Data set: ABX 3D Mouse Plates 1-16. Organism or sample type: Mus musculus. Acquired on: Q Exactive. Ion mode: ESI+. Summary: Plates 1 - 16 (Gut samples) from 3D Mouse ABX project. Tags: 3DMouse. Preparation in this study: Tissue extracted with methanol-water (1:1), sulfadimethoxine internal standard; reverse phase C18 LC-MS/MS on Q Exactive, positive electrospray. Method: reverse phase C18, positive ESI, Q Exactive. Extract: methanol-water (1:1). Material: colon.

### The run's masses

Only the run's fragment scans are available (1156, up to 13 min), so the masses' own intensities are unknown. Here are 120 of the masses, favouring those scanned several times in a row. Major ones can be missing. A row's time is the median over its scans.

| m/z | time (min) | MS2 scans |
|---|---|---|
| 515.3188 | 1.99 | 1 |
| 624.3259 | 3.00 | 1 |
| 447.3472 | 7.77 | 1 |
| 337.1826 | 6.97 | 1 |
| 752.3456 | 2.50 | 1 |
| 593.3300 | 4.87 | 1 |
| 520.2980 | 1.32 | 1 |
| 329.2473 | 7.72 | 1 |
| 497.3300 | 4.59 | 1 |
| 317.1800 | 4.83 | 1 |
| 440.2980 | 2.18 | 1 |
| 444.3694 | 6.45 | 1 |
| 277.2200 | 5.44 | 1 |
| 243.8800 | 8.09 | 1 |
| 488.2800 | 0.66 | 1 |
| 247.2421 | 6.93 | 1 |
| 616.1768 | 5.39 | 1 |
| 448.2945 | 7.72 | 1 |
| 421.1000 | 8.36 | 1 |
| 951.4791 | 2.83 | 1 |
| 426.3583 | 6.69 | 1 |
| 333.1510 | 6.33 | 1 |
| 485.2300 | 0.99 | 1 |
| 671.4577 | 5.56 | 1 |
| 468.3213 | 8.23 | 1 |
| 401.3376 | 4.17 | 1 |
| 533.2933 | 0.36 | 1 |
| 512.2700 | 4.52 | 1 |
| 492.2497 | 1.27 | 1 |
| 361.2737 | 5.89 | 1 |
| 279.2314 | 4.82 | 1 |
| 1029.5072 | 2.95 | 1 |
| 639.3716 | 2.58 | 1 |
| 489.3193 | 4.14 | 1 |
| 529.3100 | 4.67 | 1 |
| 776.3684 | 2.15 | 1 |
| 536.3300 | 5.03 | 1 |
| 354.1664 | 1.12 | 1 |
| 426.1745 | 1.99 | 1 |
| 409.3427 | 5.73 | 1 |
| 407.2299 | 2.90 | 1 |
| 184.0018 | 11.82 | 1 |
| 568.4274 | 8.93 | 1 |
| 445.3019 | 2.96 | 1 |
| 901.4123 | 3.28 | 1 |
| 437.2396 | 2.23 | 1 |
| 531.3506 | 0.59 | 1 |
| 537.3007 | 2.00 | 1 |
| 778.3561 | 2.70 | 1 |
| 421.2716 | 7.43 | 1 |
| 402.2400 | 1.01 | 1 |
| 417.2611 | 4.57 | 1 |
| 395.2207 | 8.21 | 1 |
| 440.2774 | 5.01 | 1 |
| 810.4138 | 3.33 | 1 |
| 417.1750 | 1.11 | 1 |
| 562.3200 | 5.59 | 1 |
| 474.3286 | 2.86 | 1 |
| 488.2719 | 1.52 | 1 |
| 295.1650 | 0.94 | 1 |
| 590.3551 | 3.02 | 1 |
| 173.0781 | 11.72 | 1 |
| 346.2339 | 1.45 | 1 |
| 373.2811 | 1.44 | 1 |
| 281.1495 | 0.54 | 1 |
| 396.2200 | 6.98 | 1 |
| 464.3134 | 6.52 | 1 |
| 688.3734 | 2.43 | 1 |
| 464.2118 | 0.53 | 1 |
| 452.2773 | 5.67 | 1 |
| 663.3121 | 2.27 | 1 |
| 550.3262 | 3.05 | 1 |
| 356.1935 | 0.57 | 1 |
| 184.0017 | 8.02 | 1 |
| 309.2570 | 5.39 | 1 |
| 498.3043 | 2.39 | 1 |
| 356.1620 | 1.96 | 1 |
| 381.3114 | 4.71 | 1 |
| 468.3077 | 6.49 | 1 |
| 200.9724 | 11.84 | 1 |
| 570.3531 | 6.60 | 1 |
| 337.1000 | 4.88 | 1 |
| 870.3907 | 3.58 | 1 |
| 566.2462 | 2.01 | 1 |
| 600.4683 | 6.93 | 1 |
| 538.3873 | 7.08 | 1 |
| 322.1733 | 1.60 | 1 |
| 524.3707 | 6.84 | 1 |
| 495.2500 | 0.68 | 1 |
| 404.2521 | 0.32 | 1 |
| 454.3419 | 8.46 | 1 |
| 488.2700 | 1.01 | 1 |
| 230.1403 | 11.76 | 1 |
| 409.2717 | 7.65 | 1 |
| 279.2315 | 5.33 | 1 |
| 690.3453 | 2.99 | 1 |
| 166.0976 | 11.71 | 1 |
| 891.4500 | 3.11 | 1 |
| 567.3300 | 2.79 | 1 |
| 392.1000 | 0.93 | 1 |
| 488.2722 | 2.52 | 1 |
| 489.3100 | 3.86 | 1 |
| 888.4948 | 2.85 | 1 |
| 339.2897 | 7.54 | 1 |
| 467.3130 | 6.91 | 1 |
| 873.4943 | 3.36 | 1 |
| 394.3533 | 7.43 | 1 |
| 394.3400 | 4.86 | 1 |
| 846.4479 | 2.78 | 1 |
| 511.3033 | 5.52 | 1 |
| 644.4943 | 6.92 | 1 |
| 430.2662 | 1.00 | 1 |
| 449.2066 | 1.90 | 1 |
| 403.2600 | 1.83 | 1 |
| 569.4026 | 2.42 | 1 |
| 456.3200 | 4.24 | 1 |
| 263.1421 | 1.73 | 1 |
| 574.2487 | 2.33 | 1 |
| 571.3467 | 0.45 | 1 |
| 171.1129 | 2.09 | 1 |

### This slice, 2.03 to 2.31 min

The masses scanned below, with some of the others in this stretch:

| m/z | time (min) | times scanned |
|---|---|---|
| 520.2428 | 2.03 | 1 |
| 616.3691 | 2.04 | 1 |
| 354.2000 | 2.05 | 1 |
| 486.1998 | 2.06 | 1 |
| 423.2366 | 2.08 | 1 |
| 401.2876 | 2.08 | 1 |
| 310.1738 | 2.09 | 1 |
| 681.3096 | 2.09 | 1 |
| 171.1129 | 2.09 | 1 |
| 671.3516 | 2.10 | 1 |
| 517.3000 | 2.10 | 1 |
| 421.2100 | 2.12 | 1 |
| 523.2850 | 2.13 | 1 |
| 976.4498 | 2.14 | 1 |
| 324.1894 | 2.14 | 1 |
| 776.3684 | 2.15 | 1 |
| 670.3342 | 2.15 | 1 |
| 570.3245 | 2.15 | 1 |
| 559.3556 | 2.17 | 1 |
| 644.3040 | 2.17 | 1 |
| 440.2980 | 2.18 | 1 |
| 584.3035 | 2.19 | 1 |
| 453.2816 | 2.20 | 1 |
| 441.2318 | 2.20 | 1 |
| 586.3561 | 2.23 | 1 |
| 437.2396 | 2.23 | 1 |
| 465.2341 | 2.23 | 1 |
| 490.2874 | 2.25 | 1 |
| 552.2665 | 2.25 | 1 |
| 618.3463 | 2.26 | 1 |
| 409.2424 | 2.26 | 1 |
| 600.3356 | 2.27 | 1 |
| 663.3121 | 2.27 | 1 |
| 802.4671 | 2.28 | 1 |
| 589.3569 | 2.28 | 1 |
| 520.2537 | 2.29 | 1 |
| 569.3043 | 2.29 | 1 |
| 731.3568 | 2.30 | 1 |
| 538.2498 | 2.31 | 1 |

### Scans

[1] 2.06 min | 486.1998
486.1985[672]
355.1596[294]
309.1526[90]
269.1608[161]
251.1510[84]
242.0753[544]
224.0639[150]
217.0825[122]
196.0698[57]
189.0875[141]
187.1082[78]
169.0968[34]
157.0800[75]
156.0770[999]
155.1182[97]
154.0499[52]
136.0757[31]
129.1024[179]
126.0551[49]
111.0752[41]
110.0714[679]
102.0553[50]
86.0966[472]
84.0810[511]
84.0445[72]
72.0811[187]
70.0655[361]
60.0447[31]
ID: Ion C18H33N5NaO7S+, likely [M+Na]+ of C18H33N5O7S; structure open. This ion alone may not settle the call.
Peak formulas, by exact mass:
486.1985 = C18H33N5NaO7S+ (precursor)
355.1596 = C13H24N4NaO6+
217.0825 = C8H13N2O5+
196.0698 = C6H11N3NaO3+
189.0875 = C7H13N2O4+
187.1082 = C8H15N2O3+
156.0770 = C6H10N3O2+
155.1182 = C8H15N2O+
154.0499 = C7H8NO3+
129.1024 = C6H13N2O+
126.0551 = C6H8NO2+
110.0714 = C5H8N3+
102.0553 = C4H8NO2+
86.0966 = C5H12N+
84.0810 = C5H10N+
84.0445 = C4H6NO+
72.0811 = C4H10N+
70.0655 = C4H8N+

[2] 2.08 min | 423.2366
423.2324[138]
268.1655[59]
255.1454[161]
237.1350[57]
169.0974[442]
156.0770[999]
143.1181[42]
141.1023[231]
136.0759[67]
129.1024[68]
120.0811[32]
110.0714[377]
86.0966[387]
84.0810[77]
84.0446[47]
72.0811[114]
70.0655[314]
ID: Ion C19H31N6O5+, likely [M+H]+ of C19H30N6O5; structure open.
Peak formulas, by exact mass:
423.2324 = C19H31N6O5+ (precursor)
268.1655 = C13H22N3O3+
255.1454 = C11H19N4O3+
237.1350 = C11H17N4O2+
169.0974 = C8H13N2O2+
156.0770 = C6H10N3O2+
143.1181 = C7H15N2O+
141.1023 = C7H13N2O+
136.0759 = C8H10NO+
129.1024 = C6H13N2O+
110.0714 = C5H8N3+
86.0966 = C5H12N+
84.0810 = C5H10N+
84.0446 = C4H6NO+
72.0811 = C4H10N+
70.0655 = C4H8N+
Candidates for C19H30N6O5 [M+H]+, with the chance of each:
CC(NC(=O)C1CCCN1)C(=O)NC(C(=O)NC(Cc1cnc[nH]1)C(=O)O)C(C)C (in silico) (0.13)
CC(N)C(=O)N1CCCC1C(=O)NC(C(=O)NC(Cc1cnc[nH]1)C(=O)O)C(C)C (in silico) (0.08)
not listed (0.79)

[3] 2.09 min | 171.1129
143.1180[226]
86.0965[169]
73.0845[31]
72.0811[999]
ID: Ion C8H15N2O2+, likely [M+H]+ of C8H14N2O2; structure open. A better scan would help confirm this.
Peak formulas, by exact mass:
143.1180 = C7H15N2O+ (loss of CO)
86.0965 = C5H12N+ (loss of C3H3NO2)
72.0811 = C4H10N+ (loss of C4H5NO2)
Candidates for C8H14N2O2 [M+H]+, with the chance of each:
2-methyl-5-propan-2-yl-2,5-dihydropyrazine-3,6-diol, CC1N=C(O)C(C(C)C)N=C1O (0.31)
not listed (0.69)

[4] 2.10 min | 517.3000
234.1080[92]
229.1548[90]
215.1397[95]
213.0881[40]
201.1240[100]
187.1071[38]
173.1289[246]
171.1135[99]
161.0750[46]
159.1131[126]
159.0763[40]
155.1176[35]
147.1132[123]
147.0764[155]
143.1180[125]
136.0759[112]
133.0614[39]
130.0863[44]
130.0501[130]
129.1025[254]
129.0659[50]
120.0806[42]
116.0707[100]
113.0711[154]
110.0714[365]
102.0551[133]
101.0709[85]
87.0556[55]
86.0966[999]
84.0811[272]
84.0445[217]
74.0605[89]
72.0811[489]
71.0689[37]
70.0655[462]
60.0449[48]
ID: Ion formula probably C22H41N6O8+. A better scan would help confirm this.
Peak formulas, by exact mass:
234.1080 = C8H16N3O5+
229.1548 = C11H21N2O3+
215.1397 = C10H19N2O3+
201.1240 = C9H17N2O3+
173.1289 = C8H17N2O2+
171.1135 = C8H15N2O2+
159.1131 = C7H15N2O2+
159.0763 = C6H11N2O3+
147.1132 = C6H15N2O2+
147.0764 = C5H11N2O3+
143.1180 = C7H15N2O+
136.0759 = C8H10NO+
130.0863 = C6H12NO2+
130.0501 = C5H8NO3+
129.1025 = C6H13N2O+
129.0659 = C5H9N2O2+
120.0806 = C8H10N+
116.0707 = C5H10NO2+
113.0711 = C5H9N2O+
110.0714 = C5H8N3+
102.0551 = C4H8NO2+
101.0709 = C4H9N2O+
87.0556 = C3H7N2O+
86.0966 = C5H12N+
84.0811 = C5H10N+
84.0445 = C4H6NO+
74.0605 = C3H8NO+
72.0811 = C4H10N+
70.0655 = C4H8N+
60.0449 = C2H6NO+

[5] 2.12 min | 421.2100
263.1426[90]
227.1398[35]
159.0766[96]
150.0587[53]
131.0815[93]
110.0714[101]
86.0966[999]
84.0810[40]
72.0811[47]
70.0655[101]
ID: Ion formula probably C17H33N4O6S+.
Peak formulas, by exact mass:
263.1426 = C11H23N2O3S+
159.0766 = C6H11N2O3+
150.0587 = C5H12NO2S+
131.0815 = C5H11N2O2+
110.0714 = C5H8N3+
86.0966 = C5H12N+
84.0810 = C5H10N+
72.0811 = C4H10N+
70.0655 = C4H8N+

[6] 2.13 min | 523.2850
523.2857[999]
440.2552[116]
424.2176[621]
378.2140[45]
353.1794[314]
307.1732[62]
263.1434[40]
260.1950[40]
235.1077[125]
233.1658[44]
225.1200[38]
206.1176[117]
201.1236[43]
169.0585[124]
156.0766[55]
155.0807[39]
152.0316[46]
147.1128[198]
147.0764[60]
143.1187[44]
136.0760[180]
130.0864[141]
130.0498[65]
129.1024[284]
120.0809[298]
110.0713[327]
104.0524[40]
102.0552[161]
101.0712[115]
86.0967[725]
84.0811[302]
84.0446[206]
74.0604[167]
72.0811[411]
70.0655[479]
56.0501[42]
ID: Ion C22H40N6NaO7+, likely [M+Na]+ of C22H40N6O7; structure open. This ion alone may not settle the call.
Peak formulas, by exact mass:
523.2857 = C22H40N6NaO7+ (precursor)
235.1077 = C12H15N2O3+
233.1658 = C14H21N2O+
225.1200 = C6H17N4O5+
206.1176 = C12H16NO2+
201.1236 = C9H17N2O3+
169.0585 = C5H10N2NaO3+
156.0766 = C6H10N3O2+
152.0316 = C5H7NNaO3+
147.1128 = C6H15N2O2+
147.0764 = C5H11N2O3+
143.1187 = C7H15N2O+
136.0760 = C8H10NO+
130.0864 = C6H12NO2+
130.0498 = C5H8NO3+
129.1024 = C6H13N2O+
120.0809 = C8H10N+
110.0713 = C5H8N3+
102.0552 = C4H8NO2+
101.0712 = C4H9N2O+
86.0967 = C5H12N+
84.0811 = C5H10N+
84.0446 = C4H6NO+
74.0604 = C3H8NO+
72.0811 = C4H10N+
70.0655 = C4H8N+
56.0501 = C3H6N+

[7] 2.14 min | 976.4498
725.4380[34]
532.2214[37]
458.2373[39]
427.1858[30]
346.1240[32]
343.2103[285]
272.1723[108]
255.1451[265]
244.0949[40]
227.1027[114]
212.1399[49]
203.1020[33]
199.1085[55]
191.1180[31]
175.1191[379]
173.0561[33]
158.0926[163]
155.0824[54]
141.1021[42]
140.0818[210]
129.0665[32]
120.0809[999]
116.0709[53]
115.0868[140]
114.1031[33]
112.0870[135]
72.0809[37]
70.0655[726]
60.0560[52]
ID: [M+H]+ of C41H61N13O15; a weak lead is CC(N)C(=O)NCC(=O)NC(Cc1ccccc1)C(=O)NC(C)C(=O)NCC(=O)NC(CC(=O)O)C(=O)NC(CC(=O)O)C(=O)NC(C)C(=O)N1CCCC1C(=O)NC(CCCN=C(N)N)C(=O)O or something close to it.
Peak formulas, by exact mass:
272.1723 = C11H22N5O3+
227.1027 = C10H15N2O4+
212.1399 = C10H18N3O2+
199.1085 = C9H15N2O3+
175.1191 = C6H15N4O2+
158.0926 = C6H12N3O2+
155.0824 = C7H11N2O2+
141.1021 = C7H13N2O+
140.0818 = C6H10N3O+
120.0809 = C8H10N+
116.0709 = C5H10NO2+
115.0868 = C5H11N2O+
112.0870 = C5H10N3+
70.0655 = C4H8N+
Candidates for C41H61N13O15 [M+H]+, with the chance of each:
CC(N)C(=O)NCC(=O)NC(Cc1ccccc1)C(=O)NC(C)C(=O)NCC(=O)NC(CC(=O)O)C(=O)NC(CC(=O)O)C(=O)NC(C)C(=O)N1CCCC1C(=O)NC(CCCN=C(N)N)C(=O)O (0.29)
not listed (0.71)

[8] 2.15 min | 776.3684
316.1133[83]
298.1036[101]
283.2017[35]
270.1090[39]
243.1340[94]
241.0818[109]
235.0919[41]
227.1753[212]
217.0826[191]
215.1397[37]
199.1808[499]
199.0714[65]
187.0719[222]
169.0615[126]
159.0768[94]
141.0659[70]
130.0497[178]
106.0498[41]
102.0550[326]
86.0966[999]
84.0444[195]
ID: Small ions: 159.0768 C6H11N2O3+, 141.0659 C6H9N2O2+, 130.0497 C5H8NO3+, 102.0550 C4H8NO2+, 86.0966 C5H12N+, 84.0444 C4H6NO+. Possible markers: 86.0966 (leucine or isoleucine immonium), 84.0444 (glutamate or glutamine fragment). No formula scored well. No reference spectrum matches.

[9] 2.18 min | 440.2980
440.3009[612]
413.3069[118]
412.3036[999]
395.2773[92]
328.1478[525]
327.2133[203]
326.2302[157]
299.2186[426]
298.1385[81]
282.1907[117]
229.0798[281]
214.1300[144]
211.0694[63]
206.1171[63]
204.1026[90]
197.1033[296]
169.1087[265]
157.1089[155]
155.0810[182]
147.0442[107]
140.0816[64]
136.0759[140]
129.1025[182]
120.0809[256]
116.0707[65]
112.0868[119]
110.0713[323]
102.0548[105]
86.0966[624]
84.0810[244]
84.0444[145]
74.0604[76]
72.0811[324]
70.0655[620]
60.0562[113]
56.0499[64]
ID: Ion formula probably C20H38N7O4+. This ion alone may not settle the call.
Peak formulas, by exact mass:
440.3009 = C20H38N7O4+ (precursor)
412.3036 = C19H38N7O3+ (loss of CO)
395.2773 = C19H35N6O3+ (loss of CH3NO)
327.2133 = C14H27N6O3+
326.2302 = C14H28N7O2+
299.2186 = C13H27N6O2+
229.0798 = C7H11N5O4+•
214.1300 = C8H16N5O2+
206.1171 = C12H16NO2+
204.1026 = C12H14NO2+
197.1033 = C8H13N4O2+
169.1087 = C7H13N4O+
157.1089 = C6H13N4O+
155.0810 = C7H11N2O2+
147.0442 = C9H7O2+
140.0816 = C6H10N3O+
136.0759 = C8H10NO+
129.1025 = C6H13N2O+
120.0809 = C8H10N+
116.0707 = C5H10NO2+
112.0868 = C5H10N3+
110.0713 = C5H8N3+
102.0548 = C4H8NO2+
86.0966 = C5H12N+
84.0810 = C5H10N+
84.0444 = C4H6NO+
74.0604 = C3H8NO+
72.0811 = C4H10N+
70.0655 = C4H8N+
56.0499 = C3H6N+

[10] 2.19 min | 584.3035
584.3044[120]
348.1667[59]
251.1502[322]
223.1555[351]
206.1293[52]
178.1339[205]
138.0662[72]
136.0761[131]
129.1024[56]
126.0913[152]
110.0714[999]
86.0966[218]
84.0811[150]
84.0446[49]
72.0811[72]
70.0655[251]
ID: Ion C25H42N7O9+, likely [M+H]+ of C25H41N7O9; structure open. A better scan would help confirm this.
Peak formulas, by exact mass:
584.3044 = C25H42N7O9+ (precursor)
206.1293 = C11H16N3O+
178.1339 = C10H16N3+
138.0662 = C6H8N3O+
136.0761 = C8H10NO+
129.1024 = C6H13N2O+
126.0913 = C7H12NO+
110.0714 = C5H8N3+
86.0966 = C5H12N+
84.0811 = C5H10N+
84.0446 = C4H6NO+
72.0811 = C4H10N+
70.0655 = C4H8N+

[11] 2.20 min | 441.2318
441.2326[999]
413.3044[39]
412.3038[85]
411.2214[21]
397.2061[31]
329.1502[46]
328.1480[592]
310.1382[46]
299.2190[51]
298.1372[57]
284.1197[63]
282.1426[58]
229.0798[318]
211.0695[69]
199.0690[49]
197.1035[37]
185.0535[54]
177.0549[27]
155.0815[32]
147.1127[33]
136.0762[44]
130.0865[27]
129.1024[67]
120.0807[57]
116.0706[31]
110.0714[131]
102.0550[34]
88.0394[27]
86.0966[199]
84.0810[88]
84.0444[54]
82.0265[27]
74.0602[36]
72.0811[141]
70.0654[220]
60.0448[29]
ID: Ion formula probably C18H34N4NaO7+.
Peak formulas, by exact mass:
441.2326 = C18H34N4NaO7+ (precursor)
397.2061 = C16H30N4NaO6+ (loss of C2H4O)
328.1480 = C12H23N3NaO6+
310.1382 = C12H21N3NaO5+
299.2190 = C15H32NaO4+
298.1372 = C11H21N3NaO5+
282.1426 = C11H21N3NaO4+
229.0798 = C7H14N2NaO5+
211.0695 = C7H12N2NaO4+
199.0690 = C6H12N2NaO4+
197.1035 = C8H13N4O2+
185.0535 = C5H10N2NaO4+
177.0549 = C10H9O3+
155.0815 = C7H11N2O2+
147.1127 = C6H15N2O2+
136.0762 = C8H10NO+
130.0865 = C6H12NO2+
129.1024 = C6H13N2O+
120.0807 = C8H10N+
116.0706 = C5H10NO2+
110.0714 = C5H8N3+
102.0550 = C4H8NO2+
88.0394 = C3H6NO2+
86.0966 = C5H12N+
84.0810 = C5H10N+
84.0444 = C4H6NO+
82.0265 = C2H5NNaO+
74.0602 = C3H8NO+
72.0811 = C4H10N+
70.0654 = C4H8N+
60.0448 = C2H6NO+

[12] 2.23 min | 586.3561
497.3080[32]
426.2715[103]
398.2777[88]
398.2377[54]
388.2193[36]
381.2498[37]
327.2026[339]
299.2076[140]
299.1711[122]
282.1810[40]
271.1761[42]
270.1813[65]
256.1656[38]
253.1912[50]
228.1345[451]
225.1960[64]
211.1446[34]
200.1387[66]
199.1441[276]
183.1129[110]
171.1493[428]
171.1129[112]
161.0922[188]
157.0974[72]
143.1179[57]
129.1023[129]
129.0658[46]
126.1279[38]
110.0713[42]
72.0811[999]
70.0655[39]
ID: Ion C26H48N7O8+, likely [M+H]+ of C26H47N7O8; structure open.
Peak formulas, by exact mass:
426.2715 = C20H36N5O5+
398.2777 = C19H36N5O4+
299.2076 = C14H27N4O3+
271.1761 = C12H23N4O3+
270.1813 = C13H24N3O3+
253.1912 = C14H25N2O2+
228.1345 = C10H18N3O3+
225.1960 = C13H25N2O+
200.1387 = C9H18N3O2+
199.1441 = C10H19N2O2+
183.1129 = C9H15N2O2+
171.1493 = C9H19N2O+
171.1129 = C8H15N2O2+
161.0922 = C6H13N2O3+
157.0974 = C7H13N2O2+
143.1179 = C7H15N2O+
129.1023 = C6H13N2O+
129.0658 = C5H9N2O2+
110.0713 = C5H8N3+
72.0811 = C4H10N+

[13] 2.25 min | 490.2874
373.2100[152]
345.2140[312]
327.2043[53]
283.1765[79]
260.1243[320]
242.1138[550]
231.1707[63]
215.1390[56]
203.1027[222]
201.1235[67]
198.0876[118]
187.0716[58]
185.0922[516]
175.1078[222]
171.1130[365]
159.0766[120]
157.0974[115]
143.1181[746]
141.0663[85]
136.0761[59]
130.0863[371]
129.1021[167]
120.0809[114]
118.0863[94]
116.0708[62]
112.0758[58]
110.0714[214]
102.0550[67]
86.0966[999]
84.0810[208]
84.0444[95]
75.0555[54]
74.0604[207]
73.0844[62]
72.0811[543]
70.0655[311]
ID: Ion C21H40N5O8+, likely [M+H]+ of C21H39N5O8; structure open.
Peak formulas, by exact mass:
345.2140 = C15H29N4O5+
260.1243 = C10H18N3O5+
242.1138 = C10H16N3O4+
231.1707 = C11H23N2O3+
215.1390 = C10H19N2O3+
203.1027 = C8H15N2O4+
201.1235 = C9H17N2O3+
198.0876 = C8H12N3O3+
187.0716 = C7H11N2O4+
185.0922 = C8H13N2O3+
175.1078 = C7H15N2O3+
171.1130 = C8H15N2O2+
159.0766 = C6H11N2O3+
157.0974 = C7H13N2O2+
143.1181 = C7H15N2O+
141.0663 = C6H9N2O2+
136.0761 = C8H10NO+
130.0863 = C6H12NO2+
129.1021 = C6H13N2O+
120.0809 = C8H10N+
118.0863 = C5H12NO2+
116.0708 = C5H10NO2+
110.0714 = C5H8N3+
102.0550 = C4H8NO2+
86.0966 = C5H12N+
84.0810 = C5H10N+
84.0444 = C4H6NO+
75.0555 = C2H7N2O+
74.0604 = C3H8NO+
72.0811 = C4H10N+
70.0655 = C4H8N+

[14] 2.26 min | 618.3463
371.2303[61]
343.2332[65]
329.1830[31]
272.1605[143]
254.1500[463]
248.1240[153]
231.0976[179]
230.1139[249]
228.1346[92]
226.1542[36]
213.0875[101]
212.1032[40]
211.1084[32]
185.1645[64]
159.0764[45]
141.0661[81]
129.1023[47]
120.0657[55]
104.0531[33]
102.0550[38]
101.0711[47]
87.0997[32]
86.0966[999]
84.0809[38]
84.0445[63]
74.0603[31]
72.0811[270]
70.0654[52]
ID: Ion formula probably C26H48N7O10+.
Peak formulas, by exact mass:
371.2303 = C17H31N4O5+
272.1605 = C12H22N3O4+
254.1500 = C12H20N3O3+
248.1240 = C9H18N3O5+
231.0976 = C9H15N2O5+
230.1139 = C9H16N3O4+
228.1346 = C10H18N3O3+
213.0875 = C9H13N2O4+
185.1645 = C10H21N2O+
159.0764 = C6H11N2O3+
141.0661 = C6H9N2O2+
129.1023 = C6H13N2O+
120.0657 = C4H10NO3+
101.0711 = C4H9N2O+
86.0966 = C5H12N+
84.0445 = C4H6NO+
72.0811 = C4H10N+
70.0654 = C4H8N+
Candidates for C26H47N7O10 [M+H]+, with the chance of each:
CC(C)CC(NC(=O)C(NC(=O)CN)C(C)O)C(=O)NC(C(=O)NC(CCC(N)=O)C(=O)NC(C(=O)O)C(C)O)C(C)C (in silico) (0.12)
not listed (0.88)

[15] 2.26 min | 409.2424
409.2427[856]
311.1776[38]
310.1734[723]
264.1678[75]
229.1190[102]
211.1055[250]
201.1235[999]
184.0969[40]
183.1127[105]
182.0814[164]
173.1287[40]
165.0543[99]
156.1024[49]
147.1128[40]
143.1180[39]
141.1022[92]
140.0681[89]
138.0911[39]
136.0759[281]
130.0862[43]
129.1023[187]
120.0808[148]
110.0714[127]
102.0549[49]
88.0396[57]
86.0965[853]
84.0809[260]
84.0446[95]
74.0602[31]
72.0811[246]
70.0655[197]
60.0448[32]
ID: Small ions: 136.0759 C8H10NO+, 120.0808 C8H10N+, 110.0714 C5H8N3+, 88.0396 C3H6NO2+, 86.0965 C5H12N+, 84.0809 C5H10N+, 84.0446 C4H6NO+, 72.0811 C4H10N+, 70.0655 C4H8N+. Possible markers: 136.0759 (tyrosine immonium), 86.0965 (leucine or isoleucine immonium), 84.0809 (lysine or pipecolate immonium). No formula scored well. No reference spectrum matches.

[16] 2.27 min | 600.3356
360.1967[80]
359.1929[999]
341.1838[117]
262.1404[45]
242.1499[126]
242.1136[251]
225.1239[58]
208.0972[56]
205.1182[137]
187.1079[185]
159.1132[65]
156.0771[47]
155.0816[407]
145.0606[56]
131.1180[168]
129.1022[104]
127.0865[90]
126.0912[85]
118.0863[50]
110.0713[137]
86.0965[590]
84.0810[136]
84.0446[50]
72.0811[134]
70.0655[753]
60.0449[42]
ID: Ion C26H46N7O9+, likely [M+H]+ of C26H45N7O9; structure open.
Peak formulas, by exact mass:
359.1929 = C15H27N4O6+
242.1499 = C11H20N3O3+
242.1136 = C10H16N3O4+
225.1239 = C11H17N2O3+
208.0972 = C11H14NO3+
205.1182 = C8H17N2O4+
187.1079 = C8H15N2O3+
159.1132 = C7H15N2O2+
156.0771 = C6H10N3O2+
155.0816 = C7H11N2O2+
145.0606 = C5H9N2O3+
131.1180 = C6H15N2O+
129.1022 = C6H13N2O+
127.0865 = C6H11N2O+
126.0912 = C7H12NO+
118.0863 = C5H12NO2+
110.0713 = C5H8N3+
86.0965 = C5H12N+
84.0810 = C5H10N+
84.0446 = C4H6NO+
72.0811 = C4H10N+
70.0655 = C4H8N+
60.0449 = C2H6NO+

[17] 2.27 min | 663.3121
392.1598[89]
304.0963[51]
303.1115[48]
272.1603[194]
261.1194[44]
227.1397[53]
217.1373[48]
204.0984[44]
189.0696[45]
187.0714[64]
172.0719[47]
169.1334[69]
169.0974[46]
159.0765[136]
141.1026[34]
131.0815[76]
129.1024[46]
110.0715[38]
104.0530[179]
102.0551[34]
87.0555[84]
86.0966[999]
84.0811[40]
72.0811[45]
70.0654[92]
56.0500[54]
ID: Small ions: 159.0765 C6H11N2O3+, 131.0815 C5H11N2O2+, 87.0555 C3H7N2O+, 86.0966 C5H12N+, 70.0654 C4H8N+, 56.0500 C3H6N+. Possible markers: 86.0966 (leucine or isoleucine immonium). No formula scored well. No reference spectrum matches.

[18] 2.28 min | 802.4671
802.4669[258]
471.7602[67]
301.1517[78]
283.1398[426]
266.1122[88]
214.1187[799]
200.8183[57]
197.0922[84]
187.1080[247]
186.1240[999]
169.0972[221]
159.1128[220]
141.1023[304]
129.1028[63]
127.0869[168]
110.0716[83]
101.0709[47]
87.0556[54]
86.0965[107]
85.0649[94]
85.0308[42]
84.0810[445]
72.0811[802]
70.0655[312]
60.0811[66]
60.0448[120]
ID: Small ions: 129.1028 C6H13N2O+, 127.0869 C6H11N2O+, 87.0556 C3H7N2O+, 86.0965 C5H12N+, 85.0649 C5H9O+, 84.0810 C5H10N+, 72.0811 C4H10N+, 70.0655 C4H8N+, 60.0811 C3H10N+, 60.0448 C2H6NO+. Possible markers: 84.0810 (lysine or pipecolate immonium), 70.0655 (proline immonium). No formula scored well. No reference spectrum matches.

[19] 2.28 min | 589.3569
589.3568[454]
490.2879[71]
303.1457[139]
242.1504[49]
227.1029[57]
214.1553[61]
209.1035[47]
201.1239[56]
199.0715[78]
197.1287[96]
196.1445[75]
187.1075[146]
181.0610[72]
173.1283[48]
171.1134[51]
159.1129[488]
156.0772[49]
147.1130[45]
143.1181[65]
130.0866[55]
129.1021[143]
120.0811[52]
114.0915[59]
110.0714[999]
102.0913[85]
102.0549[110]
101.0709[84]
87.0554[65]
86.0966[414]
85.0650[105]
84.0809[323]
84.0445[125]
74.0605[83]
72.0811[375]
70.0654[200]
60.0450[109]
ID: Small ions: 143.1181 C7H15N2O+, 130.0866 C6H12NO2+, 120.0811 C8H10N+, 114.0915 C6H12NO+, 110.0714 C5H8N3+, 102.0549 C4H8NO2+, 101.0709 C4H9N2O+, 87.0554 C3H7N2O+, 86.0966 C5H12N+, 85.0650 C5H9O+, 84.0809 C5H10N+, 84.0445 C4H6NO+, 74.0605 C3H8NO+, 72.0811 C4H10N+, 70.0654 C4H8N+, 60.0450 C2H6NO+. Possible markers: 110.0714 (histidine immonium), 86.0966 (leucine or isoleucine immonium), 84.0809 (lysine or pipecolate immonium). No formula scored well. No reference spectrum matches.

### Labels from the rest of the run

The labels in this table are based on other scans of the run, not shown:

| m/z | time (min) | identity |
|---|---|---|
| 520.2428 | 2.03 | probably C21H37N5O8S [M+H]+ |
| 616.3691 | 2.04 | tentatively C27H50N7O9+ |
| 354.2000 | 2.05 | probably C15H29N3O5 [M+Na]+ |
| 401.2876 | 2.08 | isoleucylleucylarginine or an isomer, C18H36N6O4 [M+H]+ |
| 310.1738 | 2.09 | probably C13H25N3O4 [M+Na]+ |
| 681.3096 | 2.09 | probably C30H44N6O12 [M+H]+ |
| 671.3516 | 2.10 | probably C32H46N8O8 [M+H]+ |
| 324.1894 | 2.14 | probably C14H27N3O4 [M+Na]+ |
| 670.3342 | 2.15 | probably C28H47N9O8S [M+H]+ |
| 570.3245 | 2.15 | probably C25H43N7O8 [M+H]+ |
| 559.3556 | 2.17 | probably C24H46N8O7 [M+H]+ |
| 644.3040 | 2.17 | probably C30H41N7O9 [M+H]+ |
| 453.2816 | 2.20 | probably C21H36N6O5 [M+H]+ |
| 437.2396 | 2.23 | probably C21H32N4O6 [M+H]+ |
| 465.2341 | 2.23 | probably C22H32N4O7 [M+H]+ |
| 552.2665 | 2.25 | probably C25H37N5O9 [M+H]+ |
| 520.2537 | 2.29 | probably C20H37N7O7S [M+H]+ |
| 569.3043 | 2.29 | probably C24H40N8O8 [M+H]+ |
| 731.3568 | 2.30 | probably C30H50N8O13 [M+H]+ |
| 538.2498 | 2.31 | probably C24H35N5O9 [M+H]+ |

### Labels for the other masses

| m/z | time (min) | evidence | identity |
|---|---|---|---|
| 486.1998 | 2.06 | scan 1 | probably C18H33N5O7S [M+Na]+ |
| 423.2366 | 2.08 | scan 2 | probably C19H30N6O5 [M+H]+ |
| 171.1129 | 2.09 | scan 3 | probably C8H14N2O2 [M+H]+ |
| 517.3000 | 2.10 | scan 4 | tentatively C22H41N6O8+ |
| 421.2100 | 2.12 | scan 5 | tentatively C17H33N4O6S+ |
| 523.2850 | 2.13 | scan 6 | probably C22H40N6O7 [M+Na]+ |
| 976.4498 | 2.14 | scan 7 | tentatively CC(N)C(=O)NCC(=O)NC(Cc1ccccc1)C(=O)NC(C)C(=O)NCC(=O)NC(CC(=O)O)C(=O)NC(CC(=O)O)C(=O)NC(C)C(=O)N1CCCC1C(=O)NC(CCCN=C(N)N)C(=O)O or an isomer, C41H61N13O15 [M+H]+ |
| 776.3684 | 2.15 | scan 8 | unlabelled |
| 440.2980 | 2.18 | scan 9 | tentatively C20H38N7O4+ |
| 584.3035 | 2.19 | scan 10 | probably C25H41N7O9 [M+H]+ |
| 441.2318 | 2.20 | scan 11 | tentatively C18H34N4NaO7+ |
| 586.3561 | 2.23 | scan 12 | probably C26H47N7O8 [M+H]+ |
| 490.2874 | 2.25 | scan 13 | probably C21H39N5O8 [M+H]+ |
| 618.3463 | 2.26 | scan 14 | tentatively C26H48N7O10+ |
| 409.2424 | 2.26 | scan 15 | unlabelled |
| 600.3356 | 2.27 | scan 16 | probably C26H45N7O9 [M+H]+ |
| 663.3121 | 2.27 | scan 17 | unlabelled |
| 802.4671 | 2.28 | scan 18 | unlabelled |
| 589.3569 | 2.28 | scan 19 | unlabelled |